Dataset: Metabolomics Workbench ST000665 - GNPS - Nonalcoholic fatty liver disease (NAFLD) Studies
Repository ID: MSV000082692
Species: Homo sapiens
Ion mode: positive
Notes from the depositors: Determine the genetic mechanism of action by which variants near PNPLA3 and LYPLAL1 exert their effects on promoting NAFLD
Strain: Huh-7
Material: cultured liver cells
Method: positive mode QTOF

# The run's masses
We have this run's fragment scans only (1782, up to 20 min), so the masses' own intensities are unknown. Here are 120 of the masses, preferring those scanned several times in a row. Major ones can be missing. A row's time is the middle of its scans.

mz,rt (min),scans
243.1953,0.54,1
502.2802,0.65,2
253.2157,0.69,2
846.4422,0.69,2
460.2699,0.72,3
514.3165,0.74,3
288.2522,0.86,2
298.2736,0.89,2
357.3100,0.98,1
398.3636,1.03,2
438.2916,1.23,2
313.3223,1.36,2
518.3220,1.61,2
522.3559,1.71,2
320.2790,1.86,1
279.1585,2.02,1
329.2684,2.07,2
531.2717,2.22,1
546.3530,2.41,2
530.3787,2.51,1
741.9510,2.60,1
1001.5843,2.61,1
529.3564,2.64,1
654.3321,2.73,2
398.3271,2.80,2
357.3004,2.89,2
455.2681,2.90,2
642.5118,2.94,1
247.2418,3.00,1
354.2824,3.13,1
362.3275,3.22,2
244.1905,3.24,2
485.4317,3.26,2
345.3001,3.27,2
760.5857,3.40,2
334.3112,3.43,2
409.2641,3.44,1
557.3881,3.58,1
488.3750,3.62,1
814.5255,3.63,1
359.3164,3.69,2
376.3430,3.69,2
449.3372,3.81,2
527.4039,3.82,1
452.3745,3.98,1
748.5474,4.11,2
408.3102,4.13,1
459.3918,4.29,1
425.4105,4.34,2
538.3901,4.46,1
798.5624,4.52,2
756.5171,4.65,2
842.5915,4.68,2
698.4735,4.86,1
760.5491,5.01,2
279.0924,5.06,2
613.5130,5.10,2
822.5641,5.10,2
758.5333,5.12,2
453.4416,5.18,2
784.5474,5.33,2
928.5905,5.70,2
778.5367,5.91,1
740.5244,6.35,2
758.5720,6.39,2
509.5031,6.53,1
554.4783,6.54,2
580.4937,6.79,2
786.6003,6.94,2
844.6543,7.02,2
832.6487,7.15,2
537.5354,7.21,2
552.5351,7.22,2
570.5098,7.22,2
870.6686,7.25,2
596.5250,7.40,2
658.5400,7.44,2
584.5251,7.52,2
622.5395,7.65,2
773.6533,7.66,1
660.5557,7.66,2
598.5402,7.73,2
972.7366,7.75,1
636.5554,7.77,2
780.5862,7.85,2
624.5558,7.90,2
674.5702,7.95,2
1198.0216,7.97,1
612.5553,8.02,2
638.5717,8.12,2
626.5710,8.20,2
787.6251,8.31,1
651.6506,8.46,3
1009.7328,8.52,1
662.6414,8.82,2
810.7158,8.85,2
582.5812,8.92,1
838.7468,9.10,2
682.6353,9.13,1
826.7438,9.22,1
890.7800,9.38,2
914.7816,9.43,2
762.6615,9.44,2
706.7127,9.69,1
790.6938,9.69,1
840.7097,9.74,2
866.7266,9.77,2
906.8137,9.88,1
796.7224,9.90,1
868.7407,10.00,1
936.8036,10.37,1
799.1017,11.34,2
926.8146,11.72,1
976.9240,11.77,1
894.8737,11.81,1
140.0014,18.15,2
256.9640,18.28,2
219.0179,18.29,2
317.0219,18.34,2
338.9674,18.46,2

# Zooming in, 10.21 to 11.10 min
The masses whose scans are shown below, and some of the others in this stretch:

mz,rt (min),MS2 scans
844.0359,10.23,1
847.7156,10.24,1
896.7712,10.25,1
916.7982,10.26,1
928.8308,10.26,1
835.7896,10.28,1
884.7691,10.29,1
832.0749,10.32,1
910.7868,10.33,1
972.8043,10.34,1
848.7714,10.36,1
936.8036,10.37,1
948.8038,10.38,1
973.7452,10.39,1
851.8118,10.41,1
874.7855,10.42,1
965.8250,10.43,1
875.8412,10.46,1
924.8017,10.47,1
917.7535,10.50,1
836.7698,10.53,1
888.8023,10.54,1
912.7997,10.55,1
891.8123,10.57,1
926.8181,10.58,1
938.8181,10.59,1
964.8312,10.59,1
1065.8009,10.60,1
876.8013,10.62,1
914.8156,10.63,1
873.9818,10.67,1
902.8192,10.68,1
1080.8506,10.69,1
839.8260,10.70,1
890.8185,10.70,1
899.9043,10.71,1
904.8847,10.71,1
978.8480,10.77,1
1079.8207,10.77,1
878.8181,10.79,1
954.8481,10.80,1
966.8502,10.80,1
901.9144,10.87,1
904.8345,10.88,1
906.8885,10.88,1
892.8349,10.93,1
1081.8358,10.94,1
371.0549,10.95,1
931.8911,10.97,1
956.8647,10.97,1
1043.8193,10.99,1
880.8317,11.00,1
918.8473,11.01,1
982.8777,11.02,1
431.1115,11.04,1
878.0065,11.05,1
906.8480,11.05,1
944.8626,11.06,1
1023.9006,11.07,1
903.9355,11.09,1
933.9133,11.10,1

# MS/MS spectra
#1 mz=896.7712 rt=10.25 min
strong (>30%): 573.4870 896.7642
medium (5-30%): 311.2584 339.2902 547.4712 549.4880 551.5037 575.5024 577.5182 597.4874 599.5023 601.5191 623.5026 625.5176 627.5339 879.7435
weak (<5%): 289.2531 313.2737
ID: triacylglycerol; TG 54:6; C57H98O6; [M+NH4]+.
Peak formulas, by exact mass:
- 289.2531 C20H33O+
- 311.2584 C19H35O3+
- 313.2737 C19H37O3+
- 339.2902 C21H39O3+
- 547.4712 C35H63O4+
- 549.4880 C35H65O4+
- 551.5037 C35H67O4+
- 573.4870 C37H65O4+
- 575.5024 C37H67O4+
- 577.5182 C37H69O4+
- 597.4874 C39H65O4+
- 599.5023 C39H67O4+
- 601.5191 C39H69O4+
- 623.5026 C41H67O4+
- 625.5176 C41H69O4+
- 627.5339 C41H71O4+
- 879.7435 C57H99O6+ loss of NH3
- 896.7642 precursor

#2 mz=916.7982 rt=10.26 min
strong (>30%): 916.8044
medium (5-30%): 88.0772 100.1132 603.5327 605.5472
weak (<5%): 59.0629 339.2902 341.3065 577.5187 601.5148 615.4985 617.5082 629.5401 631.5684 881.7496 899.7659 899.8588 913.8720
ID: Ion formula C57H106NO7+; adduct and structure open. Confidence 0.91. Likely class: Glycerolipids.
Peak formulas, by exact mass:
- 341.3065 C21H41O3+
- 577.5187 C37H69O4+
- 603.5327 C39H71O4+
- 615.4985 C39H67O5+
- 916.8044 precursor

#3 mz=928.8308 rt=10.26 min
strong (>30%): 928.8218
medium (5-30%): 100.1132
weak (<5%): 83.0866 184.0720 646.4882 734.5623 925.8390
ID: Low-mass fragments fit 100.1132 C6H14N+, 83.0866 C6H11+.

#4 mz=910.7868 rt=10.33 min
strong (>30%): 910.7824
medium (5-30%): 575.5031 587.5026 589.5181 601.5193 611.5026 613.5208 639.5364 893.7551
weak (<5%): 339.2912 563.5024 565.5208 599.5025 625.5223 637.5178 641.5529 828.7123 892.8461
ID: Ion formula C58H104NO6+; adduct and structure open. Confidence 0.99. Likely class: Glycerolipids.
Peak formulas, by exact mass:
- 339.2912 C21H39O3+
- 563.5024 C36H67O4+
- 565.5208 C36H69O4+
- 575.5031 C37H67O4+
- 587.5026 C38H67O4+
- 589.5181 C38H69O4+
- 599.5025 C39H67O4+
- 601.5193 C39H69O4+
- 611.5026 C40H67O4+
- 613.5208 C40H69O4+
- 625.5223 C41H69O4+
- 637.5178 C42H69O4+
- 639.5364 C42H71O4+
- 641.5529 C42H73O4+
- 828.7123 C52H94NO6+ loss of C6H10
- 910.7824 precursor

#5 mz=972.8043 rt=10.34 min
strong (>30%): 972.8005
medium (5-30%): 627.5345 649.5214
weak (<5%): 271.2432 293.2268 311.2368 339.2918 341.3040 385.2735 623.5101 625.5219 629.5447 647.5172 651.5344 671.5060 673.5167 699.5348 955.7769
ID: Level 3: TG 60:10 | C63H102O6 | [M+NH4]+.
Peak formulas, by exact mass:
- 271.2432 C20H31+
- 311.2368 C22H31O+
- 339.2918 C21H39O3+
- 341.3040 C21H41O3+
- 625.5219 C41H69O4+
- 627.5345 C41H71O4+
- 649.5214 C43H69O4+
- 651.5344 C43H71O4+
- 671.5060 C45H67O4+
- 673.5167 C45H69O4+
- 699.5348 C47H71O4+
- 955.7769 C63H103O6+ loss of NH3
- 972.8005 precursor

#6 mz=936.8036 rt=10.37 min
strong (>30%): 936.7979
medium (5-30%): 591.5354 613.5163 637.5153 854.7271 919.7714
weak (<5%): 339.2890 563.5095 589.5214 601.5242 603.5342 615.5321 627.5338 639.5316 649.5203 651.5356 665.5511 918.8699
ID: Ion formula C60H106NO6+; adduct and structure open. Confidence 0.99. Likely class: Glycerolipids.
Peak formulas, by exact mass:
- 339.2890 C21H39O3+
- 563.5095 C39H65NO+•
- 589.5214 C38H69O4+
- 591.5354 C38H71O4+
- 603.5342 C39H71O4+
- 627.5338 C41H71O4+
- 649.5203 C43H69O4+
- 651.5356 C43H71O4+
- 665.5511 C44H73O4+
- 854.7271 C54H96NO6+ loss of C6H10
- 919.7714 C60H103O6+ loss of NH3
- 936.7979 precursor

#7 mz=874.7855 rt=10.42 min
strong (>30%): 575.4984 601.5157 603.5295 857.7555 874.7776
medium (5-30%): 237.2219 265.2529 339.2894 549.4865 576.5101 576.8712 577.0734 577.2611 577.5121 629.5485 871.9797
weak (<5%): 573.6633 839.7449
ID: Tentative composition C55H104NO6+. This ion alone may not settle the call.

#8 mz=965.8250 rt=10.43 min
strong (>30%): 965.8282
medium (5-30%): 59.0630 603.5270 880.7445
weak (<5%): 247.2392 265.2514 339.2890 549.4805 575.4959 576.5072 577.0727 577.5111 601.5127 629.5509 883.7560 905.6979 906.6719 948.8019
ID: Tentative composition C61H109N2O6+. This ion alone may not settle the call. Confidence 0.82.
Peak formulas, by exact mass:
- 339.2890 C21H39O3+
- 549.4805 C37H61N2O+
- 575.4959 C39H63N2O+
- 577.5111 C39H65N2O+
- 601.5127 C34H69N2O6+
- 603.5270 C41H67N2O+
- 880.7445 C56H98NO6+ loss of C5H11N
- 948.8019 C61H106NO6+ loss of NH3
- 965.8282 precursor

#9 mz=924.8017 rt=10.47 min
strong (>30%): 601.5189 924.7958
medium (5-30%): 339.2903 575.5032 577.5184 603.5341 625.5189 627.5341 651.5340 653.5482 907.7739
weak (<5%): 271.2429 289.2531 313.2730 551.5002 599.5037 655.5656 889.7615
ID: Lipid: TG 56:6 (C59H102O6, [M+NH4]+). Sum composition; the individual chains are not resolved.
Peak formulas, by exact mass:
- 271.2429 C20H31+
- 289.2531 C20H33O+
- 313.2730 C19H37O3+
- 339.2903 C21H39O3+
- 575.5032 C37H67O4+
- 577.5184 C37H69O4+
- 599.5037 C39H67O4+
- 601.5189 C39H69O4+
- 603.5341 C39H71O4+
- 625.5189 C41H69O4+
- 627.5341 C41H71O4+
- 651.5340 C43H71O4+
- 653.5482 C43H73O4+
- 655.5656 C43H75O4+
- 889.7615 C59H101O5+ loss of H2O + NH3
- 907.7739 C59H103O6+ loss of NH3
- 924.7958 precursor

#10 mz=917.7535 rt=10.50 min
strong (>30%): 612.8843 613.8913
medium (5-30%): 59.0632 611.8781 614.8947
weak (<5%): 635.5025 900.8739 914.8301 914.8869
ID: Ion formula C58H102NaO6+; adduct and structure open. This ion alone may not settle the call.

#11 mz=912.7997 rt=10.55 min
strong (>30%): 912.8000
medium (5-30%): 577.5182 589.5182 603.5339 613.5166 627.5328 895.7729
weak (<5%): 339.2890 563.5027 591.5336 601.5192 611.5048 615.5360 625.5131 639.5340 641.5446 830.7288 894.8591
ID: Lipid: TG 55:5 (C58H102O6, [M+NH4]+).
Peak formulas, by exact mass:
- 339.2890 C21H39O3+
- 563.5027 C36H67O4+
- 577.5182 C37H69O4+
- 589.5182 C38H69O4+
- 591.5336 C38H71O4+
- 601.5192 C39H69O4+
- 603.5339 C39H71O4+
- 611.5048 C40H67O4+
- 613.5166 C40H69O4+
- 615.5360 C40H71O4+
- 627.5328 C41H71O4+
- 639.5340 C42H71O4+
- 830.7288 C52H96NO6+ loss of C6H10
- 895.7729 C58H103O6+ loss of NH3
- 912.8000 precursor

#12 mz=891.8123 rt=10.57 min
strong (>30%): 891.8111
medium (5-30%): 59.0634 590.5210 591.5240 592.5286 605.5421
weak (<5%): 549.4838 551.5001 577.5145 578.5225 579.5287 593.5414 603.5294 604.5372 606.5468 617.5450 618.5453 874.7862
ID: Tentative composition C55H107N2O6+. This ion alone may not settle the call. Confidence 0.81.
Peak formulas, by exact mass:
- 549.4838 C30H65N2O6+
- 577.5145 C32H69N2O6+
- 591.5240 C37H69NO4+•
- 592.5286 C37H70NO4+
- 603.5294 C34H71N2O6+
- 605.5421 C38H71NO4+•
- 606.5468 C38H72NO4+
- 617.5450 C35H73N2O6+
- 618.5453 C39H72NO4+
- 874.7862 C55H104NO6+ loss of NH3
- 891.8111 precursor

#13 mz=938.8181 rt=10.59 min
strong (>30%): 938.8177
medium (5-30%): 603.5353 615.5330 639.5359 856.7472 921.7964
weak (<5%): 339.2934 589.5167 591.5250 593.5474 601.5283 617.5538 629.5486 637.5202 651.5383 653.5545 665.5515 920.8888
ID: Ion formula C60H108NO6+; adduct and structure open. Confidence 0.99. Likely class: Glycerolipids.
Peak formulas, by exact mass:
- 589.5167 C38H69O4+
- 591.5250 C37H69NO4+•
- 603.5353 C39H71O4+
- 615.5330 C40H71O4+
- 617.5538 C40H73O4+
- 629.5486 C41H73O4+
- 637.5202 C42H69O4+
- 639.5359 C42H71O4+
- 651.5383 C43H71O4+
- 653.5545 C43H73O4+
- 665.5515 C44H73O4+
- 856.7472 C54H98NO6+ loss of C6H10
- 921.7964 C60H105O6+ loss of NH3
- 938.8177 precursor

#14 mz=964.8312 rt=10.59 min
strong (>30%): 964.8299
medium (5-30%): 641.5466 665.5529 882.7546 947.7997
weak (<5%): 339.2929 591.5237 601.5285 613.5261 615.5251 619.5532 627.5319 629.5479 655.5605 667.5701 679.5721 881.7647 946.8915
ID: Tentative composition C62H110NO6+. Confidence 0.90. Likely class: Glycerolipids.
Peak formulas, by exact mass:
- 339.2929 C24H37N+•
- 629.5479 C41H73O4+
- 665.5529 C44H73O4+
- 667.5701 C44H75O4+
- 679.5721 C45H75O4+
- 881.7647 C57H101O6+ loss of C5H9N
- 882.7546 C56H100NO6+ loss of C6H10
- 964.8299 precursor

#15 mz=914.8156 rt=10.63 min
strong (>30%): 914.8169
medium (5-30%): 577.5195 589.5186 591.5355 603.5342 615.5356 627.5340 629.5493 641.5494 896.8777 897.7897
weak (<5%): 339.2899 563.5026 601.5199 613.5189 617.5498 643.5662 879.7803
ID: [M+NH4]+ of TG 55:4, C58H104O6 (rule-based lipid annotation).
Peak formulas, by exact mass:
- 339.2899 C21H39O3+
- 563.5026 C36H67O4+
- 577.5195 C37H69O4+
- 589.5186 C38H69O4+
- 591.5355 C38H71O4+
- 601.5199 C39H69O4+
- 603.5342 C39H71O4+
- 613.5189 C40H69O4+
- 615.5356 C40H71O4+
- 617.5498 C40H73O4+
- 627.5340 C41H71O4+
- 629.5493 C41H73O4+
- 641.5494 C42H73O4+
- 643.5662 C42H75O4+
- 879.7803 C58H103O5+ loss of H2O + NH3
- 897.7897 C58H105O6+ loss of NH3
- 914.8169 precursor

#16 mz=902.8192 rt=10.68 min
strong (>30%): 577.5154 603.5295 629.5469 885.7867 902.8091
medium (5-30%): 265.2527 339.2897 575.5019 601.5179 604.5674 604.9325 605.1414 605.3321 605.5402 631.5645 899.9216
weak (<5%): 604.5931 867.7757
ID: Ion formula C57H108NO6+; adduct and structure open.

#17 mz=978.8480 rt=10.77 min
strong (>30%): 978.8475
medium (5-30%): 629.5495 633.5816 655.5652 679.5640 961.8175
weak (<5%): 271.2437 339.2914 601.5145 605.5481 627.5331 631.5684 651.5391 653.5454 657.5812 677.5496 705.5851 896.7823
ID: Ion formula C63H112NO6+; adduct and structure open. Confidence 0.98. Likely class: Glycerolipids.
Peak formulas, by exact mass:
- 271.2437 C20H31+
- 339.2914 C21H39O3+
- 605.5481 C39H73O4+
- 627.5331 C41H71O4+
- 629.5495 C41H73O4+
- 631.5684 C41H75O4+
- 633.5816 C41H77O4+
- 651.5391 C43H71O4+
- 655.5652 C43H75O4+
- 657.5812 C43H77O4+
- 677.5496 C45H73O4+
- 679.5640 C45H75O4+
- 705.5851 C47H77O4+
- 896.7823 C61H102NO3+
- 978.8475 precursor

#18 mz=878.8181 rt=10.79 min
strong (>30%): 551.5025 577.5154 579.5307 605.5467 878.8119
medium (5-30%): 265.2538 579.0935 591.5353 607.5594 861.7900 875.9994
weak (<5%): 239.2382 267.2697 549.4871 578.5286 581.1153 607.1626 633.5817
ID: [M+NH4]+ of TG 52:1, C55H104O6 (rule-based lipid annotation). Only the total of carbons and double bonds is known.
Peak formulas, by exact mass:
- 239.2382 C16H31O+
- 265.2538 C18H33O+
- 551.5025 C35H67O4+
- 591.5353 C38H71O4+
- 861.7900 C55H105O6+ loss of NH3
- 878.8119 precursor

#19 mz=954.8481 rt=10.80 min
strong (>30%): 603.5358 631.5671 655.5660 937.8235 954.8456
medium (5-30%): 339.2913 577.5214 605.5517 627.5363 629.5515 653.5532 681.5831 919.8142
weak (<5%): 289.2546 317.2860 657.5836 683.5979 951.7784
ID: Lipid: TG 58:5 (C61H108O6, [M+NH4]+).
Peak formulas, by exact mass:
- 289.2546 C20H33O+
- 317.2860 C22H37O+
- 339.2913 C21H39O3+
- 577.5214 C37H69O4+
- 603.5358 C39H71O4+
- 605.5517 C39H73O4+
- 627.5363 C41H71O4+
- 629.5515 C41H73O4+
- 631.5671 C41H75O4+
- 653.5532 C43H73O4+
- 655.5660 C43H75O4+
- 657.5836 C43H77O4+
- 681.5831 C45H77O4+
- 683.5979 C45H79O4+
- 919.8142 C61H107O5+ loss of H2O + NH3
- 937.8235 C61H109O6+ loss of NH3
- 954.8456 precursor

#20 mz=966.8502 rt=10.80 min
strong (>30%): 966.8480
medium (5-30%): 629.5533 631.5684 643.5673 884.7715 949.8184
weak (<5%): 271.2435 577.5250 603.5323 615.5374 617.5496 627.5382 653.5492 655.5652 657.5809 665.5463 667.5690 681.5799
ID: Ion formula C62H112NO6+; adduct and structure open. Confidence 0.97. Likely class: Glycerolipids.
Peak formulas, by exact mass:
- 271.2435 C20H31+
- 603.5323 C39H71O4+
- 615.5374 C40H71O4+
- 617.5496 C40H73O4+
- 627.5382 C41H71O4+
- 629.5533 C41H73O4+
- 631.5684 C41H75O4+
- 643.5673 C42H75O4+
- 653.5492 C43H73O4+
- 655.5652 C43H75O4+
- 657.5809 C43H77O4+
- 667.5690 C44H75O4+
- 681.5799 C45H77O4+
- 884.7715 C56H102NO6+ loss of C6H10
- 949.8184 C62H109O6+ loss of NH3
- 966.8480 precursor

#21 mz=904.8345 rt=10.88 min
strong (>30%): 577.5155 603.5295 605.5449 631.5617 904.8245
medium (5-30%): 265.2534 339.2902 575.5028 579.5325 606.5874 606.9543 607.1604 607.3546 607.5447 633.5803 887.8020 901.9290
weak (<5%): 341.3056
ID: Tentative composition C57H110NO6+. This ion alone may not settle the call.

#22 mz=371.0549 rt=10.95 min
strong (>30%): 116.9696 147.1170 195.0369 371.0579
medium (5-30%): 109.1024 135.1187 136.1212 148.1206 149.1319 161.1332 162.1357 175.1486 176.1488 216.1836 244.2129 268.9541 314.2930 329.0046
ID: Reads as metal adduct ion. A better scan would help confirm this. Confidence 0.67.

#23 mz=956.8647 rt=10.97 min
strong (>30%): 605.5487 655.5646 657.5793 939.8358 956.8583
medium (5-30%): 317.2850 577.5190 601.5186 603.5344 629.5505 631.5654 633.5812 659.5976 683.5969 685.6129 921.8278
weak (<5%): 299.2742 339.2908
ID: Level 3: TG 58:4 | C61H110O6 | [M+NH4]+. Only the total of carbons and double bonds is known.
Peak formulas, by exact mass:
- 299.2742 C22H35+
- 317.2850 C22H37O+
- 339.2908 C21H39O3+
- 577.5190 C37H69O4+
- 601.5186 C39H69O4+
- 603.5344 C39H71O4+
- 605.5487 C39H73O4+
- 629.5505 C41H73O4+
- 631.5654 C41H75O4+
- 633.5812 C41H77O4+
- 655.5646 C43H75O4+
- 657.5793 C43H77O4+
- 659.5976 C43H79O4+
- 683.5969 C45H79O4+
- 685.6129 C45H81O4+
- 921.8278 C61H109O5+ loss of H2O + NH3
- 939.8358 C61H111O6+ loss of NH3
- 956.8583 precursor

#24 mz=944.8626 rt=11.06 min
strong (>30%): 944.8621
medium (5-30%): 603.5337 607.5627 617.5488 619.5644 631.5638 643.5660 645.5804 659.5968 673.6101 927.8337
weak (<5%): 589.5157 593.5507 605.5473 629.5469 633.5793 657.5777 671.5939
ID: Ion formula C60H114NO6+; adduct and structure open. Confidence 0.98. Likely class: Glycerolipids.
Peak formulas, by exact mass:
- 593.5507 C38H73O4+
- 603.5337 C39H71O4+
- 617.5488 C40H73O4+
- 619.5644 C40H75O4+
- 631.5638 C41H75O4+
- 633.5793 C41H77O4+
- 643.5660 C42H75O4+
- 645.5804 C42H77O4+
- 659.5968 C43H79O4+
- 944.8621 precursor

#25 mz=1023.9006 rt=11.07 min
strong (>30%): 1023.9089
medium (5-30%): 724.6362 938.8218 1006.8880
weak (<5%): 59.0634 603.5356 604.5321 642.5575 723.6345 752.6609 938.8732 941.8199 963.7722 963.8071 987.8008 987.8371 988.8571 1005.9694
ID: Tentative composition C65H119N2O6+. This ion alone may not settle the call. Confidence 0.64.
Peak formulas, by exact mass:
- 604.5321 C38H70NO4+
- 723.6345 C48H83O4+
- 752.6609 C49H86NO4+
- 938.8218 C60H108NO6+ loss of C5H11N
- 1006.8880 C65H116NO6+ loss of NH3
- 1023.9089 precursor

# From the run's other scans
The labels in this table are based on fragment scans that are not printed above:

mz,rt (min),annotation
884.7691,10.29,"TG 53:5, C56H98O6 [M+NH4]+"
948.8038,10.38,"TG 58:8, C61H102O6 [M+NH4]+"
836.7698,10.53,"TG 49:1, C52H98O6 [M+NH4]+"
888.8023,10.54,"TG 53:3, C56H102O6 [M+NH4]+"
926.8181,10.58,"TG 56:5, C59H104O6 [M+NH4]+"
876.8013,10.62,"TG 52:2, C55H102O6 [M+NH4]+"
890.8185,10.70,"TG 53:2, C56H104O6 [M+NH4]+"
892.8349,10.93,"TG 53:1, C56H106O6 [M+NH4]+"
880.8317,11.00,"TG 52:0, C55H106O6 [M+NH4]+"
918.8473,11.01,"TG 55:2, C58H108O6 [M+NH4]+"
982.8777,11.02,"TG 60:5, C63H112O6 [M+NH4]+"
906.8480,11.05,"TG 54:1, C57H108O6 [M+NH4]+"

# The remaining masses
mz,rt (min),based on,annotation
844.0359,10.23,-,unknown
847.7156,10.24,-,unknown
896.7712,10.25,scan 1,"TG 54:6, C57H98O6 [M+NH4]+"
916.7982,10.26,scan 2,C57H106NO7+
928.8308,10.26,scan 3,unknown
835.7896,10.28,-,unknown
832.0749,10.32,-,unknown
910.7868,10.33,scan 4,C58H104NO6+
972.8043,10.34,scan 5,"TG 60:10, C63H102O6 [M+NH4]+"
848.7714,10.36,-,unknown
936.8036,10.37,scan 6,C60H106NO6+
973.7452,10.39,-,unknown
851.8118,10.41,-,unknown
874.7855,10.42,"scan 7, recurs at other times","tentatively C55H104NO6+ (perhaps background, or a peak's tail)"
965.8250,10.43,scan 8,tentatively C61H109N2O6+
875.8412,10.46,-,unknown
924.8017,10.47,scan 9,"TG 56:6, C59H102O6 [M+NH4]+"
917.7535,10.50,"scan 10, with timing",probably [M+Na]+ of the molecule that gives 912.7997 (TG 55:5)
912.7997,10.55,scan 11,"TG 55:5, C58H102O6 [M+NH4]+"
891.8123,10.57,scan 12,tentatively C55H107N2O6+
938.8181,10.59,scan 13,C60H108NO6+
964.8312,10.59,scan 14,tentatively C62H110NO6+
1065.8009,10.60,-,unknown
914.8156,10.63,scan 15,"TG 55:4, C58H104O6 [M+NH4]+"
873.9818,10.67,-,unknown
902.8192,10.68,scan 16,probably C57H108NO6+
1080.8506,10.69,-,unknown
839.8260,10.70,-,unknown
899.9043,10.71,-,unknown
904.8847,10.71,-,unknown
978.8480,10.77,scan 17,C63H112NO6+
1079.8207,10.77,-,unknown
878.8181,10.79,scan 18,"TG 52:1, C55H104O6 [M+NH4]+"
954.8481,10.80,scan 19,"TG 58:5, C61H108O6 [M+NH4]+"
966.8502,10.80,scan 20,C62H112NO6+
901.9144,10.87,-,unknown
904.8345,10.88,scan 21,tentatively C57H110NO6+
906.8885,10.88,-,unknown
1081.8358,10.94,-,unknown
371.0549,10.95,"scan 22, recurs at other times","probably a metal adduct ion (perhaps background, or a peak's tail)"
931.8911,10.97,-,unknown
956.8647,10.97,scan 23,"TG 58:4, C61H110O6 [M+NH4]+"
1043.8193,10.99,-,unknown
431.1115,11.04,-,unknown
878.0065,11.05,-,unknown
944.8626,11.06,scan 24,C60H114NO6+
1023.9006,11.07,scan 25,tentatively C65H119N2O6+
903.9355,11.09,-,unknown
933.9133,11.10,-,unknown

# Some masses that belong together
- At 10.55 min, 2 masses probably come from one molecule, TG 55:5 (C58H102O6): 912.7997 [M+NH4]+ and 917.7535 [M+Na]+.